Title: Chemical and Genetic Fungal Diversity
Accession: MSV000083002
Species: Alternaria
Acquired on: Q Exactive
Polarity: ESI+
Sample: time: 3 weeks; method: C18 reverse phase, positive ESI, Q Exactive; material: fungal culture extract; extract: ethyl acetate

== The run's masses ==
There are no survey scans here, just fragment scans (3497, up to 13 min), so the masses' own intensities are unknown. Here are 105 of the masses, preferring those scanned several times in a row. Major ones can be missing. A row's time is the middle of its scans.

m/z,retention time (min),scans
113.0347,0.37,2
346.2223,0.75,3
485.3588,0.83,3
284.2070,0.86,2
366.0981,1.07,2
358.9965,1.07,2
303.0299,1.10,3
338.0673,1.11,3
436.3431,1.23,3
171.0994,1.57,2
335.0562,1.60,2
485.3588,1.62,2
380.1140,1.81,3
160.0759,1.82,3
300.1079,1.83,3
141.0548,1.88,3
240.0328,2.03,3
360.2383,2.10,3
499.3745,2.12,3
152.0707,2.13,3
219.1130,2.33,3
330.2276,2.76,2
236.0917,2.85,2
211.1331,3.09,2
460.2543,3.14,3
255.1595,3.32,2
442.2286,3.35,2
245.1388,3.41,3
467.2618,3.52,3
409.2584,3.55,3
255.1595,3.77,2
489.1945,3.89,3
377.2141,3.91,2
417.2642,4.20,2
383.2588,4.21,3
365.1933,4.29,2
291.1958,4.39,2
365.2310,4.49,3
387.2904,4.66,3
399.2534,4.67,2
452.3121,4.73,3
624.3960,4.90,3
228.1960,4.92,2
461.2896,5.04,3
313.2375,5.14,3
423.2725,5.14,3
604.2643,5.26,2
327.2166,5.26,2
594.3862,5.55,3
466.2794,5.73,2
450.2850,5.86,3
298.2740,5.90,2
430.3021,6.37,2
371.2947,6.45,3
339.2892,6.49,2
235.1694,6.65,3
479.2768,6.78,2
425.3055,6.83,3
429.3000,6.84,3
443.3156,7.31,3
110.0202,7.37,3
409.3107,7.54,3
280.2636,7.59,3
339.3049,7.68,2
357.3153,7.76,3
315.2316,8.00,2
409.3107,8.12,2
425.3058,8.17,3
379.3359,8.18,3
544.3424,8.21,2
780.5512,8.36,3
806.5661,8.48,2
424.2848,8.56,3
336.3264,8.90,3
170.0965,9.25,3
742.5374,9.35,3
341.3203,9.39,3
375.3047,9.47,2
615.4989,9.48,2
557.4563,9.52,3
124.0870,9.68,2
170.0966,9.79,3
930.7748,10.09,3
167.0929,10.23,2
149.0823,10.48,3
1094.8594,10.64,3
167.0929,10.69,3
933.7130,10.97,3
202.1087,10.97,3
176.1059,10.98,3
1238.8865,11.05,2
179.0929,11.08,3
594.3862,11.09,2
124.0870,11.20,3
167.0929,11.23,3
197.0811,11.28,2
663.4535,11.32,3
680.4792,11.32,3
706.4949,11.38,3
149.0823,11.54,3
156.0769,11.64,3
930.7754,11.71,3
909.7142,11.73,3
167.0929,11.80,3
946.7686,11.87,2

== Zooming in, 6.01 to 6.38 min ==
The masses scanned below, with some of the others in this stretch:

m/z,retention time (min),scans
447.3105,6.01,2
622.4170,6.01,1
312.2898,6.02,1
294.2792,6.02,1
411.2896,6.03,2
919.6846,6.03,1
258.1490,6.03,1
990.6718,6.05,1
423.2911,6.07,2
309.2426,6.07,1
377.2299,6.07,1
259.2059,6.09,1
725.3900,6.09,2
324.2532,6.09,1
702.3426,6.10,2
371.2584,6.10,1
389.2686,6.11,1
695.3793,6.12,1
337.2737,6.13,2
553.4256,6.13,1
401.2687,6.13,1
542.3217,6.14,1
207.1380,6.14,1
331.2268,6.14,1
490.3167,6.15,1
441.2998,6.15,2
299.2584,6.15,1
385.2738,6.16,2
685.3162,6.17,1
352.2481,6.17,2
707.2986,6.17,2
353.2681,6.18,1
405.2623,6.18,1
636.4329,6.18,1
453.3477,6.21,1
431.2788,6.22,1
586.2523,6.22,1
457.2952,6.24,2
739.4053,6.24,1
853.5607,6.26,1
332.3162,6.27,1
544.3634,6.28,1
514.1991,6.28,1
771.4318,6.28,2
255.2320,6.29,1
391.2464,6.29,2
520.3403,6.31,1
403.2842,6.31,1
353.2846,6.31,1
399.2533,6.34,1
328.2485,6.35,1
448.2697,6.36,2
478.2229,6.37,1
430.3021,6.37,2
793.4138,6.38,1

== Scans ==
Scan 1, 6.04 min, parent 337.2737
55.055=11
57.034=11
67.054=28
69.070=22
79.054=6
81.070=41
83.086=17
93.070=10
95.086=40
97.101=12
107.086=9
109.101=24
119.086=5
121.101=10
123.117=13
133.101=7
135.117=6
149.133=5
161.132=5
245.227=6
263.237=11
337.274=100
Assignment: Ion formula C21H37O3+; adduct and structure open. (p = 1.00).
Peak formulas, by exact mass: 55.055 C4H7+; 57.034 C3H5O+; 67.054 C5H7+; 69.070 C5H9+; 79.054 C6H7+; 81.070 C6H9+; 83.086 C6H11+; 93.070 C7H9+; 95.086 C7H11+; 97.101 C7H13+; 107.086 C8H11+; 109.101 C8H13+; 119.086 C9H11+; 135.117 C10H15+; 149.133 C11H17+ (loss of C10H20O3); 161.132 C12H17+ (loss of C9H20O3); 245.227 C18H29+ (loss of C3H8O3); 263.237 C18H31O+ (loss of C3H6O2); 337.274 C21H37O3+ (precursor)

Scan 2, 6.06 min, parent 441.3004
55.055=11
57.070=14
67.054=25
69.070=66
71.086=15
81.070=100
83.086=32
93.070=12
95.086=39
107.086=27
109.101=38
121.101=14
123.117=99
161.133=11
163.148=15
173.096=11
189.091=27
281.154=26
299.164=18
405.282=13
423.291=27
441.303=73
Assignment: Ion formula C28H41O4+; adduct and structure open. (p = 0.99).
Peak formulas, by exact mass: 55.055 C4H7+; 57.070 C4H9+; 67.054 C5H7+; 69.070 C5H9+; 71.086 C5H11+; 81.070 C6H9+; 83.086 C6H11+; 93.070 C7H9+; 95.086 C7H11+; 107.086 C8H11+; 109.101 C8H13+; 161.133 C12H17+; 163.148 C12H19+; 173.096 C12H13O+; 189.091 C12H13O2+; 281.154 C19H21O2+ (loss of C9H20O2); 299.164 C19H23O3+ (loss of C9H18O); 423.291 C28H39O3+ (loss of H2O); 441.303 C28H41O4+ (precursor)

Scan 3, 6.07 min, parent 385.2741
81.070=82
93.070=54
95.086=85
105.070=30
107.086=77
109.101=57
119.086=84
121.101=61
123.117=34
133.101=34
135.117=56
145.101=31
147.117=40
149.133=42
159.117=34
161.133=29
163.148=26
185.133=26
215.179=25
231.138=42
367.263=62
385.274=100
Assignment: Level 2: terpestacin | C25H38O4 | [M+H-H2O]+ | CC1=CCC2(C)C(=O)C(O)=C(C(C)CO)C2CC=C(C)C(O)CCC(C)=CCC1. (Organic oxygen compounds / Organooxygen compounds).
Peak formulas, by exact mass: 81.070 C6H9+; 93.070 C7H9+; 95.086 C7H11+; 105.070 C8H9+; 107.086 C8H11+; 109.101 C8H13+; 119.086 C9H11+; 135.117 C10H15+; 145.101 C11H13+; 147.117 C11H15+; 149.133 C11H17+; 159.117 C12H15+; 161.133 C12H17+; 163.148 C12H19+; 185.133 C14H17+; 215.179 C16H23+ (loss of C9H14O3); 231.138 C15H19O2+ (loss of C10H18O); 367.263 C25H35O2+ (loss of H2O); 385.274 C25H37O3+ (precursor)

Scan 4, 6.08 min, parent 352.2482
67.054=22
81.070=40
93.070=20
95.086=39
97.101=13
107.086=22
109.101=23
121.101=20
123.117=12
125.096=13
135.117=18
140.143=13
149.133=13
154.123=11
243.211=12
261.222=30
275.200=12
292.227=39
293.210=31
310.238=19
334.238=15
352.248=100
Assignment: Ion formula C20H34NO4+; adduct and structure open. (p = 1.00).
Peak formulas, by exact mass: 67.054 C5H7+; 81.070 C6H9+; 93.070 C7H9+; 95.086 C7H11+; 97.101 C7H13+; 107.086 C8H11+; 109.101 C8H13+; 125.096 C8H13O+; 135.117 C10H15+; 140.143 C9H18N+; 149.133 C11H17+; 154.123 C9H16NO+ (loss of C11H18O3); 243.211 C18H27+ (loss of C2H7NO4); 261.222 C18H29O+ (loss of C2H5NO3); 275.200 C18H27O2+ (loss of C2H7NO2); 292.227 C18H30NO2+ (loss of C2H4O2); 310.238 C18H32NO3+ (loss of C2H2O); 334.238 C20H32NO3+ (loss of H2O); 352.248 C20H34NO4+ (precursor)

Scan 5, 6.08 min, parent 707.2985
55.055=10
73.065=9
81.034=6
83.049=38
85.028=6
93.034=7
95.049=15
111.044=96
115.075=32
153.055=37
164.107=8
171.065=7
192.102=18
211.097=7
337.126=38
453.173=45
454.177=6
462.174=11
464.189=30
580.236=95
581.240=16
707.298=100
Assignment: Tentative formulas, best first: C29H47N4O16+, score 0.18. Small ions: 171.065 C8H11O4+, 164.107 C10H14NO+, 153.055 C8H9O3+, 115.075 C6H11O2+, 111.044 C6H7O2+, 95.049 C6H7O+, 93.034 C6H5O+, 85.028 C4H5O2+, 83.049 C5H7O+, 81.034 C5H5O+, 73.065 C4H9O+, 55.055 C4H7+.

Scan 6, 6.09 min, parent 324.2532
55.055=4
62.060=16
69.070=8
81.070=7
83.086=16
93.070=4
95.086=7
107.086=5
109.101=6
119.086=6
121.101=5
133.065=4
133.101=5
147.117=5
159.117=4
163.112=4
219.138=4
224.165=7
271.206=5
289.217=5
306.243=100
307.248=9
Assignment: Ion formula C19H34NO3+; adduct and structure open. (p = 0.99).
Peak formulas, by exact mass: 62.060 C2H8NO+; 69.070 C5H9+; 81.070 C6H9+; 83.086 C6H11+; 93.070 C7H9+; 95.086 C7H11+; 107.086 C8H11+; 109.101 C8H13+; 119.086 C9H11+; 133.065 C9H9O+; 147.117 C11H15+ (loss of C8H19NO3); 163.112 C11H15O+ (loss of C8H19NO2); 224.165 C13H22NO2+ (loss of C6H12O); 271.206 C19H27O+ (loss of 2 H2O + NH3); 289.217 C19H29O2+ (loss of H2O + NH3); 306.243 C19H32NO2+ (loss of H2O)

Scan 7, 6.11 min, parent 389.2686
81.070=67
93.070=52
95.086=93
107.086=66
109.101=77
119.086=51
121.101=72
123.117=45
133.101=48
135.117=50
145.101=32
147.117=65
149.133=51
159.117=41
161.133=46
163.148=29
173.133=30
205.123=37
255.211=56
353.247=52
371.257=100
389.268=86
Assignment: Ion formula C24H37O4+; adduct and structure open. (p = 1.00).
Peak formulas, by exact mass: 81.070 C6H9+; 93.070 C7H9+; 95.086 C7H11+; 107.086 C8H11+; 109.101 C8H13+; 119.086 C9H11+; 135.117 C10H15+; 145.101 C11H13+; 147.117 C11H15+; 149.133 C11H17+; 159.117 C12H15+; 161.133 C12H17+; 163.148 C12H19+; 173.133 C13H17+; 205.123 C13H17O2+ (loss of C11H20O2); 255.211 C19H27+ (loss of C5H10O4); 353.247 C24H33O2+ (loss of 2 H2O); 371.257 C24H35O3+ (loss of H2O); 389.268 C24H37O4+ (precursor)

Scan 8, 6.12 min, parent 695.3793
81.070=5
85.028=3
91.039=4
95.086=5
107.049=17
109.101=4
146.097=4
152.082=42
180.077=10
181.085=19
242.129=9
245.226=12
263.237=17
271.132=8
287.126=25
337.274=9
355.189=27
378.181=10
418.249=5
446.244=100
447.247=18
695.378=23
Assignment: Small ions: 152.082 C7H10N3O+, 107.049 C7H7O+, 95.086 C7H11+.

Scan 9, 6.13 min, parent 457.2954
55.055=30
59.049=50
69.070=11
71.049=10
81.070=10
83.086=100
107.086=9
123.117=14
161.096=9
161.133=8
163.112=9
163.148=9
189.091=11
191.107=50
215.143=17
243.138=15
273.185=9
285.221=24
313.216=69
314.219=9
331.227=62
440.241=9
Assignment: Ion formula C28H41O5+; adduct and structure open. (p = 0.97). Likely class: Prenol lipids.
Peak formulas, by exact mass: 55.055 C4H7+; 59.049 C3H7O+; 69.070 C5H9+; 71.049 C4H7O+; 81.070 C6H9+; 83.086 C6H11+; 107.086 C8H11+; 161.096 C11H13O+; 161.133 C12H17+; 163.112 C11H15O+; 163.148 C12H19+; 189.091 C12H13O2+; 191.107 C12H15O2+; 215.143 C15H19O+; 243.138 C16H19O2+; 273.185 C18H25O2+ (loss of C10H16O3); 285.221 C20H29O+ (loss of C8H12O4); 313.216 C21H29O2+ (loss of C7H12O3); 331.227 C21H31O3+ (loss of C7H10O2)

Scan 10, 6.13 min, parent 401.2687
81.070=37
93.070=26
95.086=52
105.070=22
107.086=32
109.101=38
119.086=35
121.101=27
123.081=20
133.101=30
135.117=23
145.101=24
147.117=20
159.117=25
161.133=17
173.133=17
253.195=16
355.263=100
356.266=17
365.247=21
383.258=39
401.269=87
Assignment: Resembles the [M+H-2H2O]+ spectrum of Muricholic acid (CC(CCC(=O)O)C1CCC2C3C(O)C(O)C4CC(O)CCC4(C)C3CCC12C, m/z 373.2737); the precursor differs by +CO. Ion formula C25H37O4+. Treat the relationship as a lead only.
Peak formulas, by exact mass: 81.070 C6H9+; 93.070 C7H9+; 95.086 C7H11+; 105.070 C8H9+; 107.086 C8H11+; 109.101 C8H13+; 119.086 C9H11+; 123.081 C8H11O+; 135.117 C10H15+; 145.101 C11H13+; 147.117 C11H15+; 159.117 C12H15+; 161.133 C12H17+; 173.133 C13H17+; 355.263 C24H35O2+ (loss of CH2O2); 365.247 C25H33O2+ (loss of 2 H2O); 383.258 C25H35O3+ (loss of H2O); 401.269 C25H37O4+ (precursor)

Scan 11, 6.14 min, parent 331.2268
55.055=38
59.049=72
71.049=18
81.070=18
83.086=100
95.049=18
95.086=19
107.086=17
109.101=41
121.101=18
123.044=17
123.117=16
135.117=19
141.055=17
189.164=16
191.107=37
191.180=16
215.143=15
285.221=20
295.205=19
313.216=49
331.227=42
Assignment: Ion formula C21H31O3+; adduct and structure open. (p = 1.00).
Peak formulas, by exact mass: 55.055 C4H7+; 59.049 C3H7O+; 71.049 C4H7O+; 81.070 C6H9+; 83.086 C6H11+; 95.049 C6H7O+; 95.086 C7H11+; 107.086 C8H11+; 109.101 C8H13+; 123.044 C7H7O2+; 135.117 C10H15+ (loss of C11H16O3); 141.055 C7H9O3+ (loss of C14H22); 189.164 C14H21+ (loss of C7H10O3); 191.107 C12H15O2+ (loss of C9H16O); 191.180 C14H23+ (loss of C7H8O3); 215.143 C15H19O+ (loss of C6H12O2); 285.221 C20H29O+ (loss of CH2O2); 313.216 C21H29O2+ (loss of H2O); 331.227 C21H31O3+ (precursor)

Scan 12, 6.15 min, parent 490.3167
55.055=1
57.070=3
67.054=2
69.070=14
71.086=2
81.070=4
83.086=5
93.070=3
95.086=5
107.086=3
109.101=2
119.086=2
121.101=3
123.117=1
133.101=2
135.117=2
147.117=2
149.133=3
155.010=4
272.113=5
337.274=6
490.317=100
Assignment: Best ion formula, uncertain: C28H44NO6+. (p = 0.78).
Peak formulas, by exact mass: 55.055 C4H7+; 57.070 C4H9+; 67.054 C5H7+; 69.070 C5H9+; 71.086 C5H11+; 81.070 C6H9+; 83.086 C6H11+; 93.070 C7H9+; 95.086 C7H11+; 107.086 C8H11+; 109.101 C8H13+; 119.086 C9H11+; 135.117 C10H15+; 147.117 C11H15+; 149.133 C11H17+; 272.113 C12H18NO6+; 337.274 C21H37O3+ (loss of C7H7NO3); 490.317 C28H44NO6+ (precursor)

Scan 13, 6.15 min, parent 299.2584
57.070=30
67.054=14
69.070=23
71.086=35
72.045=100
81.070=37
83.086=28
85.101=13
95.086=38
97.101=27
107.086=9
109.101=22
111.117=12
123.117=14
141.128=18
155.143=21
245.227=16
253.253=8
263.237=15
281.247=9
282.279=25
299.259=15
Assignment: Likely formula C18H34O3 ([M+H]+, ion C18H35O3+). (p = 0.82). Likely class: Fatty Acyls.
Peak formulas, by exact mass: 57.070 C4H9+; 67.054 C5H7+; 69.070 C5H9+; 71.086 C5H11+; 81.070 C6H9+; 83.086 C6H11+; 85.101 C6H13+; 95.086 C7H11+; 97.101 C7H13+; 107.086 C8H11+; 109.101 C8H13+ (loss of C10H22O3); 111.117 C8H15+ (loss of C10H20O3); 141.128 C9H17O+ (loss of C9H18O2); 155.143 C10H19O+ (loss of C8H16O2); 245.227 C18H29+ (loss of 3 H2O); 253.253 C17H33O+ (loss of CH2O2); 263.237 C18H31O+ (loss of 2 H2O); 281.247 C18H33O2+ (loss of H2O); 299.259 C18H35O3+ (precursor)
Possible structures for C18H34O3 [M+H]+ (probability): 9-Oxooctadecanoic acid, CCCCCCCCCC(=O)CCCCCCCC(=O)O: 0.46; 10-Oxooctadecanoic acid, CCCCCCCCC(=O)CCCCCCCCC(=O)O: 0.05; FA 18:1+1O, CCCCCCCCC1OC1CCCCCCCC(=O)O: 0.04; none of these: 0.45

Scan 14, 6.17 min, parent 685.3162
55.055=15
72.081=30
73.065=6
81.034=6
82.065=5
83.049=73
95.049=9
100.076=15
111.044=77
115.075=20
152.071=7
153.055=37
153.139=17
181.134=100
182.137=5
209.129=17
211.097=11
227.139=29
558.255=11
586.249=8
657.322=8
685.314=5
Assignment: Small ions: 153.139 C9H17N2+, 153.055 C8H9O3+, 152.071 C8H10NO2+, 115.075 C6H11O2+, 111.044 C6H7O2+, 100.076 C5H10NO+, 95.049 C6H7O+, 83.049 C5H7O+, 82.065 C5H8N+, 81.034 C5H5O+, 73.065 C4H9O+, 72.081 C4H10N+, 55.055 C4H7+.

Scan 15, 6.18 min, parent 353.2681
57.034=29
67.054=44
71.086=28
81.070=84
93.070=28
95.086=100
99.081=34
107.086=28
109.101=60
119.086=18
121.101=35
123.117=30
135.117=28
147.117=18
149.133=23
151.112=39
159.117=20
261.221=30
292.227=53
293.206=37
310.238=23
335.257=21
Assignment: Probably MG 18:3, C21H36O4, as [M+H]+. (p = 0.88).
Peak formulas, by exact mass: 57.034 C3H5O+; 67.054 C5H7+; 71.086 C5H11+; 81.070 C6H9+; 93.070 C7H9+; 95.086 C7H11+; 99.081 C6H11O+; 107.086 C8H11+; 109.101 C8H13+; 119.086 C9H11+; 135.117 C10H15+; 147.117 C11H15+; 149.133 C11H17+; 151.112 C10H15O+; 159.117 C12H15+; 261.221 C18H29O+ (loss of C3H8O3); 335.257 C21H35O3+ (loss of H2O)

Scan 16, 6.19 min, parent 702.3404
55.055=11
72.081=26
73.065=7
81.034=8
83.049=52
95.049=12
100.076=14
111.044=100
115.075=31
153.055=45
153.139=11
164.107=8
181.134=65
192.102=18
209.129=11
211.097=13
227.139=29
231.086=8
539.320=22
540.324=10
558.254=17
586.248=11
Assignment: Tentative formulas, best first: C40H52N3O4S2+, score 0.62; C27H52N5O16+, score 0.34. Assuming C40H52N3O4S2+: fragments: 539.320 C33H47O4S+, 227.139 C11H19N2O3+, 211.097 C11H15O4+, 209.129 C11H17N2O2+, 192.102 C11H14NO2+, 181.134 C10H17N2O+, 164.107 C10H14NO+, 153.139 C9H17N2+, 153.055 C8H9O3+, 115.075 C6H11O2+, 111.044 C6H7O2+, 100.076 C5H10NO+, 95.049 C6H7O+, 83.049 C5H7O+, 81.034 C5H5O+, 73.065 C4H9O+, 72.081 C4H10N+, 55.055 C4H7+.

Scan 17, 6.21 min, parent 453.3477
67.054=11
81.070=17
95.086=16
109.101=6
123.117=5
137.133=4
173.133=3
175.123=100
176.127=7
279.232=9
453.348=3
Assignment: Best ion formula, uncertain: C29H45N2O2+. (p = 0.82).
Peak formulas, by exact mass: 67.054 C5H7+; 81.070 C6H9+; 95.086 C7H11+; 109.101 C8H13+; 137.133 C10H17+; 175.123 C11H15N2+; 279.232 C18H31O2+ (loss of C11H14N2); 453.348 C29H45N2O2+ (precursor)

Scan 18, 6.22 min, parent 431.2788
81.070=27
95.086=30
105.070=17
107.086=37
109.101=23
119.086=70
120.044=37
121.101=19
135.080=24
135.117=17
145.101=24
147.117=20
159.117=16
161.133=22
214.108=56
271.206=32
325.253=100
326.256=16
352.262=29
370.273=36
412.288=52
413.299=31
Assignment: Best ion formula, uncertain: C26H39O5+. (p = 0.59).
Peak formulas, by exact mass: 81.070 C6H9+; 95.086 C7H11+; 105.070 C8H9+; 107.086 C8H11+; 109.101 C8H13+; 119.086 C9H11+; 135.080 C9H11O+; 135.117 C10H15+; 145.101 C11H13+; 147.117 C11H15+; 159.117 C12H15+; 161.133 C12H17+; 271.206 C19H27O+ (loss of C7H12O4); 325.253 C23H33O+ (loss of C3H6O4)

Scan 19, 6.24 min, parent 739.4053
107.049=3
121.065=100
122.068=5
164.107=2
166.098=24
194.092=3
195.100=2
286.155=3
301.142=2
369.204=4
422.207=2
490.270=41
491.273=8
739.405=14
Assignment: Small ions: 166.098 C8H12N3O+, 121.065 C8H9O+.

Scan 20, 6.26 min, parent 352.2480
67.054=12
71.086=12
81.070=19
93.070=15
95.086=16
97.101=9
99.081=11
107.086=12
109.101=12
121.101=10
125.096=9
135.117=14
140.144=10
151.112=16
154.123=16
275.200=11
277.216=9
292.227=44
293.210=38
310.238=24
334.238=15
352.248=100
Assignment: Ion formula C20H34NO4+; adduct and structure open. (p = 0.99).
Peak formulas, by exact mass: 67.054 C5H7+; 71.086 C5H11+; 81.070 C6H9+; 93.070 C7H9+; 95.086 C7H11+; 97.101 C7H13+; 99.081 C6H11O+; 107.086 C8H11+; 109.101 C8H13+; 125.096 C8H13O+; 135.117 C10H15+; 140.144 C9H18N+; 151.112 C10H15O+; 154.123 C9H16NO+ (loss of C11H18O3); 275.200 C18H27O2+ (loss of C2H7NO2); 277.216 C18H29O2+ (loss of C2H5NO2); 292.227 C18H30NO2+ (loss of C2H4O2); 310.238 C18H32NO3+ (loss of C2H2O); 334.238 C20H32NO3+ (loss of H2O); 352.248 C20H34NO4+ (precursor)

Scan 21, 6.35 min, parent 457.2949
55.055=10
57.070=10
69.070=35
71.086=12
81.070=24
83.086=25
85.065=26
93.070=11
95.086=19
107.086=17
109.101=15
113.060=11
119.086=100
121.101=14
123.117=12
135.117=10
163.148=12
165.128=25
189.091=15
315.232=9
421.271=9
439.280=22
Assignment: Tentative formulas, best first: C28H41O5+, score 0.87. Assuming C28H41O5+: fragment formulas: 315.232 C21H31O2+, 189.091 C12H13O2+, 165.128 C11H17O+, 163.148 C12H19+, 135.117 C10H15+, 119.086 C9H11+, 113.060 C6H9O2+, 109.101 C8H13+, 107.086 C8H11+, 95.086 C7H11+, 93.070 C7H9+, 85.065 C5H9O+, 83.086 C6H11+, 81.070 C6H9+, 71.086 C5H11+, 69.070 C5H9+, 57.070 C4H9+, 55.055 C4H7+.

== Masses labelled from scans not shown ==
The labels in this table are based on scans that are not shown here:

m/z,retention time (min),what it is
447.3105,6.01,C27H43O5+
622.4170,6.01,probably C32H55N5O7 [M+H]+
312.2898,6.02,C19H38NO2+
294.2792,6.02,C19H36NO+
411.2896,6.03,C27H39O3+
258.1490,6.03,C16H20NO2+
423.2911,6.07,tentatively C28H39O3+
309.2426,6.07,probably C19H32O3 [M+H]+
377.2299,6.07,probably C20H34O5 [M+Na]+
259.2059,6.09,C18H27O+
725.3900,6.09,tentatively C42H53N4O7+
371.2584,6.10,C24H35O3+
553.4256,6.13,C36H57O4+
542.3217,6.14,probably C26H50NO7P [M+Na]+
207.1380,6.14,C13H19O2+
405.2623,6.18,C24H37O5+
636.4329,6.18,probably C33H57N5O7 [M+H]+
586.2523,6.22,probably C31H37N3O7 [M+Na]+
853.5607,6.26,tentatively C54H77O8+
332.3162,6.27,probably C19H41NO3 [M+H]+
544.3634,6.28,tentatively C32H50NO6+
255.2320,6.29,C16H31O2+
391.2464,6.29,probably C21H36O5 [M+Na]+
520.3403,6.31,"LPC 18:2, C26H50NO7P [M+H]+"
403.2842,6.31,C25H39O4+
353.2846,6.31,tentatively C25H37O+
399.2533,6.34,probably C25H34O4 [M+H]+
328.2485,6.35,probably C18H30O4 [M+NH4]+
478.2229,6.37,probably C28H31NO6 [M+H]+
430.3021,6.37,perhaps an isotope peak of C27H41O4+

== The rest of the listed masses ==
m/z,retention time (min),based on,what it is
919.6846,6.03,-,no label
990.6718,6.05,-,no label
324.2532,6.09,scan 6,C19H34NO3+
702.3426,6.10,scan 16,no label
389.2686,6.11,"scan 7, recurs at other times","C24H37O4+ (perhaps background, or a peak's tail)"
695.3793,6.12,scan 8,no label
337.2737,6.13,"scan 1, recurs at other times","C21H37O3+ (perhaps background, or a peak's tail)"
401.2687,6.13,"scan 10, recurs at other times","C25H37O4+ (perhaps background, or a peak's tail)"
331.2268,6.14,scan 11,C21H31O3+
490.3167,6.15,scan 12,tentatively C28H44NO6+
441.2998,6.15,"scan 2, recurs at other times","C28H41O4+ (perhaps background, or a peak's tail)"
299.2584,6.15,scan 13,probably C18H34O3 [M+H]+
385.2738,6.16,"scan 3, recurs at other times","putatively terpestacin, C25H38O4 [M+H-H2O]+ (perhaps background, or a peak's tail)"
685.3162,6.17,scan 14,no label
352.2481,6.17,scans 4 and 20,C20H34NO4+
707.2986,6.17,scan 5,no label
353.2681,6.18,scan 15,"likely MG 18:3, C21H36O4 [M+H]+"
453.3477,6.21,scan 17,tentatively C29H45N2O2+
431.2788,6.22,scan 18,tentatively C26H39O5+
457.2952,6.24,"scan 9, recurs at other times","C28H41O5+ (perhaps background, or a peak's tail)"
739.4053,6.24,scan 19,no label
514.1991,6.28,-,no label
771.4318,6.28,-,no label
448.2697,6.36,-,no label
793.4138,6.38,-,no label